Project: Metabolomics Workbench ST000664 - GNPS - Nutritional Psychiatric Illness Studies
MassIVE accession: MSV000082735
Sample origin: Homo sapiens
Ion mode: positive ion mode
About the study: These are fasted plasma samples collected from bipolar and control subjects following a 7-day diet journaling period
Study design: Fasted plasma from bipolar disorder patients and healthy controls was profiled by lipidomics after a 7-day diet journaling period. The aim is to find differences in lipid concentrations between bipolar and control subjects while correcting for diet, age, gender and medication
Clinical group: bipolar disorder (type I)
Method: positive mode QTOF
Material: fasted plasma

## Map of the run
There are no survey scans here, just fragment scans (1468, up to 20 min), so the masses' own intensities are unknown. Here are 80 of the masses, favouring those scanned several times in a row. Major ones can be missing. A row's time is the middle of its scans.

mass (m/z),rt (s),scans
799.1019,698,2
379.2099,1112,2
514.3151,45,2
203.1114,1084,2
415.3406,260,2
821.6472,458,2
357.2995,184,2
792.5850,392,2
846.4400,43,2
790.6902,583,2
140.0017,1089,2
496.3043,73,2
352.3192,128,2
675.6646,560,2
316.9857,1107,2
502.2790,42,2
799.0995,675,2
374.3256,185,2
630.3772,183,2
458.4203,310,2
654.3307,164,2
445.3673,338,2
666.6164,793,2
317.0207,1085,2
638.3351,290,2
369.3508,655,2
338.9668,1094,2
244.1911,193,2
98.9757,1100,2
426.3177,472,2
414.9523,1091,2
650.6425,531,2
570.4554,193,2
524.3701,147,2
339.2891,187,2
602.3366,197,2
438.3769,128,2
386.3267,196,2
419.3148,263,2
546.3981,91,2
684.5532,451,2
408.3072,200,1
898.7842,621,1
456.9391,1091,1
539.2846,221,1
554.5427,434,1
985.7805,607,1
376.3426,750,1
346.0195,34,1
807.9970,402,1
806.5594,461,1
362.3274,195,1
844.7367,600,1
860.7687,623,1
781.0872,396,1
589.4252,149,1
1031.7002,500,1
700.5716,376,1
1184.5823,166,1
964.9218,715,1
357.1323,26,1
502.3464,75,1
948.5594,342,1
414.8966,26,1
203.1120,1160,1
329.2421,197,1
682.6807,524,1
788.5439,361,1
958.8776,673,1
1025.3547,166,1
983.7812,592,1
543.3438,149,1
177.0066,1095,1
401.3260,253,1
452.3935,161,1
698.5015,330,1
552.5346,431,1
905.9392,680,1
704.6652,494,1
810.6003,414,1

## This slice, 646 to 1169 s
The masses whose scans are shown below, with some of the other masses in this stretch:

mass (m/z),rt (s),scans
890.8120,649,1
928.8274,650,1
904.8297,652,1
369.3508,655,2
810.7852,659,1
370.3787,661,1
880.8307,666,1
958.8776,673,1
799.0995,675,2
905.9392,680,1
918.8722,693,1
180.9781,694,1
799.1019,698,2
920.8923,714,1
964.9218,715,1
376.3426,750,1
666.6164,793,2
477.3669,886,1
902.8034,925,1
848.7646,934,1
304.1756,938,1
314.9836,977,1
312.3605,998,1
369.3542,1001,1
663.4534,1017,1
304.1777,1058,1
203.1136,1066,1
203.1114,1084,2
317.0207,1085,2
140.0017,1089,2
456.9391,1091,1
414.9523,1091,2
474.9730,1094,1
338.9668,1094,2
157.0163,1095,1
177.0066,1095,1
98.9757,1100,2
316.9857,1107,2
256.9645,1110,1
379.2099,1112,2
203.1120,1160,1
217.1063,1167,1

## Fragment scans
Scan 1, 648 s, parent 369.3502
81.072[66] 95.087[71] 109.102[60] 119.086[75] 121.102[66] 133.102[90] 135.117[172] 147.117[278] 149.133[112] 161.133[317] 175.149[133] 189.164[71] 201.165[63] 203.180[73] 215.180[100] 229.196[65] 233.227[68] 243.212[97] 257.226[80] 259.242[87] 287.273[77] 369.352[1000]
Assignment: Composition C27H45+; not identified further. Class: Steroids and steroid derivatives.
Annotated peaks:
- m/z 369.352 C27H45+ precursor
- m/z 287.273 C21H35+ (loss of C6H10)
- m/z 259.242 C19H31+ (loss of C8H14)
- m/z 257.226 C19H29+ (loss of C8H16)
- m/z 243.212 C18H27+ (loss of C9H18)
- m/z 233.227 C17H29+ (loss of C10H16)
- m/z 229.196 C17H25+ (loss of C10H20)
- m/z 215.180 C16H23+ (loss of C11H22)
- m/z 203.180 C15H23+ (loss of C12H22)
- m/z 201.165 C15H21+ (loss of C12H24)
- m/z 189.164 C14H21+ (loss of C13H24)
- m/z 175.149 C13H19+ (loss of C14H26)
- m/z 161.133 C12H17+
- m/z 149.133 C11H17+
- m/z 147.117 C11H15+
- m/z 135.117 C10H15+
- m/z 133.102 C10H13+
- m/z 121.102 C9H13+
- m/z 119.086 C9H11+
- m/z 109.102 C8H13+

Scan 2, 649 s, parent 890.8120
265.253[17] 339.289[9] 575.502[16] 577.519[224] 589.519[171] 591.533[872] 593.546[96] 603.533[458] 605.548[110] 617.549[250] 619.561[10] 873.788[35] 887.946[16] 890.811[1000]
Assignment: Level 3: TG 53:2 | C56H104O6 | [M+NH4]+. Only the total of carbons and double bonds is known.
Annotated peaks:
- m/z 890.811 C56H108NO6+ precursor
- m/z 873.788 C56H105O6+ (loss of NH3)
- m/z 617.549 C40H73O4+
- m/z 603.533 C39H71O4+
- m/z 591.533 C38H71O4+
- m/z 589.519 C38H69O4+
- m/z 577.519 C37H69O4+

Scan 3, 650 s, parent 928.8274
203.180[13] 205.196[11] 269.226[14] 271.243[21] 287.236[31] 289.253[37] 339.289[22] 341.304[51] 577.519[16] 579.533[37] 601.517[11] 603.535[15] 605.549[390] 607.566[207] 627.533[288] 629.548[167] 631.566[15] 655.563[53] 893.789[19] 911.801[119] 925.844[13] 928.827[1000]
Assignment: Formula only (level 4): ion C59H110NO6+; adduct uncertain.
Annotated peaks:
- m/z 928.827 C59H110NO6+ precursor
- m/z 627.533 C41H71O4+
- m/z 607.566 C39H75O4+
- m/z 605.549 C39H73O4+
- m/z 579.533 C37H71O4+
- m/z 577.519 C37H69O4+
- m/z 341.304 C21H41O3+
- m/z 339.289 C21H39O3+
- m/z 289.253 C20H33O+
- m/z 287.236 C20H31O+
- m/z 271.243 C20H31+

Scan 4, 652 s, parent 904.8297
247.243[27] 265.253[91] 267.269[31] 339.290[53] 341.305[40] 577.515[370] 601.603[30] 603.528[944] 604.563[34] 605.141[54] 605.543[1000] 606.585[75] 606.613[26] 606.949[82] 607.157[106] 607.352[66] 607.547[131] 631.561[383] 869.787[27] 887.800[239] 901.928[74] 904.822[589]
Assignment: Formula only (level 4): ion C57H110NO6+; adduct uncertain.
Annotated peaks:
- m/z 606.585 C39H76NO3+
- m/z 605.543 C38H71NO4+•
- m/z 603.528 C38H69NO4+•
- m/z 341.305 C21H41O3+
- m/z 339.290 C21H39O3+
- m/z 265.253 C18H33O+

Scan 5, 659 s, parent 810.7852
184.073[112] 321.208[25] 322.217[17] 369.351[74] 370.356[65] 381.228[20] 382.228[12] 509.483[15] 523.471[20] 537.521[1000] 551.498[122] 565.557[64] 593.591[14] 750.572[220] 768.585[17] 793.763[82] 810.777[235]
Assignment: Composition C51H104NO5+; not identified further. This scan alone may not settle the call.

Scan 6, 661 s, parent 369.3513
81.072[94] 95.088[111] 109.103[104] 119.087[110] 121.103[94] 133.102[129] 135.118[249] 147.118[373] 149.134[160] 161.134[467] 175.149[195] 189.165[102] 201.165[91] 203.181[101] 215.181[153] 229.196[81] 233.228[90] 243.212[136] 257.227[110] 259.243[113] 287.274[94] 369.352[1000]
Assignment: Composition C27H45+; not identified further.
Annotated peaks:
- m/z 369.352 C27H45+ precursor
- m/z 287.274 C21H35+ (loss of C6H10)
- m/z 259.243 C19H31+ (loss of C8H14)
- m/z 257.227 C19H29+ (loss of C8H16)
- m/z 243.212 C18H27+ (loss of C9H18)
- m/z 233.228 C17H29+ (loss of C10H16)
- m/z 229.196 C17H25+ (loss of C10H20)
- m/z 215.181 C16H23+ (loss of C11H22)
- m/z 203.181 C15H23+ (loss of C12H22)
- m/z 201.165 C15H21+ (loss of C12H24)
- m/z 189.165 C14H21+ (loss of C13H24)
- m/z 175.149 C13H19+ (loss of C14H26)
- m/z 161.134 C12H17+
- m/z 149.134 C11H17+
- m/z 147.118 C11H15+
- m/z 135.118 C10H15+
- m/z 133.102 C10H13+
- m/z 121.103 C9H13+
- m/z 119.087 C9H11+

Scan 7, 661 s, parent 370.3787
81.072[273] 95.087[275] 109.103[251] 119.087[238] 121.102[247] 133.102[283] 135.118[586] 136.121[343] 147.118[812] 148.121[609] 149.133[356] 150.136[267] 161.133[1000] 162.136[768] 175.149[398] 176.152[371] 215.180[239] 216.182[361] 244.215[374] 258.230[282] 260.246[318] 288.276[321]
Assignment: Fragments with one fitting formula: 161.133 C12H17+, 149.133 C11H17+, 147.118 C11H15+, 135.118 C10H15+, 133.102 C10H13+, 121.102 C9H13+, 119.087 C9H11+, 109.103 C8H13+.

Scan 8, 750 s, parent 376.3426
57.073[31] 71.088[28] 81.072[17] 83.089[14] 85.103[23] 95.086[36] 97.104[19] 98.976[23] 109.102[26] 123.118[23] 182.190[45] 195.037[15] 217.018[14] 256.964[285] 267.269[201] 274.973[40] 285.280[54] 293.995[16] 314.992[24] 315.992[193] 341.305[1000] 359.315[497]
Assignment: C21H46NO4+; most likely C21H42O4 as [M+NH4]+. No structure assigned.
Annotated peaks:
- m/z 359.315 C21H43O4+ (loss of NH3)
- m/z 341.305 C21H41O3+ (loss of H2O + NH3)
- m/z 285.280 C18H37O2+ (loss of C3H9NO2)
- m/z 267.269 C18H35O+
- m/z 182.190 C12H24N+

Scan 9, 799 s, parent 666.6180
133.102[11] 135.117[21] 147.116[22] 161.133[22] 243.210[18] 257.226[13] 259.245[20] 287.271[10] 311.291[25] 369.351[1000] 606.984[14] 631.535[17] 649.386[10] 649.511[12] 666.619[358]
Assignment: CE 18:2, C45H76O2, [M+NH4]+; cholesteryl ester by its class-specific fragments.
Annotated peaks:
- m/z 666.619 C45H80NO2+ precursor
- m/z 369.351 C27H45+

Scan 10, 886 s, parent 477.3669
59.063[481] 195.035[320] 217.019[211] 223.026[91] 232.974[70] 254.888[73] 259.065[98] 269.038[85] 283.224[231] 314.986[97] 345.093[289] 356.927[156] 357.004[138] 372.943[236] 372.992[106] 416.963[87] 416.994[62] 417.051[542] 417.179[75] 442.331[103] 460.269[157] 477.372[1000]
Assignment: Mass differences fit H2O + NH3 to 442.331.

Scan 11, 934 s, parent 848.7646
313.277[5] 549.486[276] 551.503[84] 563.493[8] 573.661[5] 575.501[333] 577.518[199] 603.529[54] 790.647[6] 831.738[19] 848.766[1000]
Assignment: Level 3: TG 50:2 | C53H98O6 | [M+NH4]+.
Annotated peaks:
- m/z 848.766 C53H102NO6+ precursor
- m/z 577.518 C37H69O4+
- m/z 575.501 C37H67O4+
- m/z 551.503 C35H67O4+
- m/z 549.486 C35H65O4+

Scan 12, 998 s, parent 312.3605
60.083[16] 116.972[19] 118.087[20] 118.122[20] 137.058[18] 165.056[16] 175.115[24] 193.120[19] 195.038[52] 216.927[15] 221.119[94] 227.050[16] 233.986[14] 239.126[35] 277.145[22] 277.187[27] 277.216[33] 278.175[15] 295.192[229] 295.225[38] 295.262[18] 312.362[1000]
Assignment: Unassigned.

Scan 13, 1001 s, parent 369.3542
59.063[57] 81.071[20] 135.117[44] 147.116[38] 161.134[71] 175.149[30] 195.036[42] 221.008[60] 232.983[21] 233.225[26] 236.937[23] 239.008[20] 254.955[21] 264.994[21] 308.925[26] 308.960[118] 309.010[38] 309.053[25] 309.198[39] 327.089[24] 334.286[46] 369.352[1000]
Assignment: Fragments with one fitting formula: 161.134 C12H17+, 135.117 C10H15+, 81.071 C6H9+.

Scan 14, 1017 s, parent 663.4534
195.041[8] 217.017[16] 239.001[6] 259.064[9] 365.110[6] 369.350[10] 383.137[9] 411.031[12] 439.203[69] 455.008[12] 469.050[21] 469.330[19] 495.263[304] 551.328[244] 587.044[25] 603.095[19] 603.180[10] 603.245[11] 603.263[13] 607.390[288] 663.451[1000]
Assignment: Best ion formula, uncertain: C42H64O4P+. Another ion of the same compound would help confirm this.
Annotated peaks:
- m/z 663.451 C42H64O4P+ precursor
- m/z 607.390 C38H56O4P+ (loss of C4H8)
- m/z 551.328 C34H48O4P+ (loss of C8H16)
- m/z 439.203 C26H32O4P+

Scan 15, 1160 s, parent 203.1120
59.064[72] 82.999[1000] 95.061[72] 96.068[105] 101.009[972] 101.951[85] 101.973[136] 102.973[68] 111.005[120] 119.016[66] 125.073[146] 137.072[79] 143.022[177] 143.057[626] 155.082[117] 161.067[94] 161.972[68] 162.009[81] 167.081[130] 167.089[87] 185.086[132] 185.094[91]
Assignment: Unassigned.

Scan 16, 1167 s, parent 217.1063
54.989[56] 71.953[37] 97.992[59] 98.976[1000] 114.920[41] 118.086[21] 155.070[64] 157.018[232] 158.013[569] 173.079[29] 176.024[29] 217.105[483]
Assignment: Best ion formula, uncertain: C10H17O5+. The call may need more than this one scan.

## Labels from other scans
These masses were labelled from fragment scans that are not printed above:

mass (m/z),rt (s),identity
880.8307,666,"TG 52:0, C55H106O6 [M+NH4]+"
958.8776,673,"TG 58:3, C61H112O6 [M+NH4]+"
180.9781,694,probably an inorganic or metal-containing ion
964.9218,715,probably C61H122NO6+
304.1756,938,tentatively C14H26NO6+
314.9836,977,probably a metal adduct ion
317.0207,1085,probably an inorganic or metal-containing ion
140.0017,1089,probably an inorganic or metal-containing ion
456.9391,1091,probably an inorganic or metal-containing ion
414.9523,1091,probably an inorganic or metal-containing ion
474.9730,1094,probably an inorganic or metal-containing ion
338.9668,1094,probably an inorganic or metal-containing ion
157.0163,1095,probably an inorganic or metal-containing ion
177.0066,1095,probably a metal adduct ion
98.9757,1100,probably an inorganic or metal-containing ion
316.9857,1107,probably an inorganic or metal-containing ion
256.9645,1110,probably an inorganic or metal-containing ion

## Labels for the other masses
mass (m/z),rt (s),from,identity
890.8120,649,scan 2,"TG 53:2, C56H104O6 [M+NH4]+"
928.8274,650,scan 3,C59H110NO6+
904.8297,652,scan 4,C57H110NO6+
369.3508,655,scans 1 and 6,C27H45+
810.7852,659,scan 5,probably C51H104NO5+
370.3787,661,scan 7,unknown
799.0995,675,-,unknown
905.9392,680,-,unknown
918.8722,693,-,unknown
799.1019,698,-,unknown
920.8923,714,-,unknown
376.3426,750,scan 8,probably C21H42O4 [M+NH4]+
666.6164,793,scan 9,"CE 18:2, C45H76O2 [M+NH4]+"
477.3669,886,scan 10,unknown
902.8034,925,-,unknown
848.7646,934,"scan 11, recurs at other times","TG 50:2, C53H98O6 [M+NH4]+ (perhaps background, or a peak's tail)"
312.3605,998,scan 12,unknown
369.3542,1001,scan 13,unknown
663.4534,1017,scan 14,tentatively C42H64O4P+
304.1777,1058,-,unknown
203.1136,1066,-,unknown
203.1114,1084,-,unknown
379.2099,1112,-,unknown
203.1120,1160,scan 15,unknown
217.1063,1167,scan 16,tentatively C10H17O5+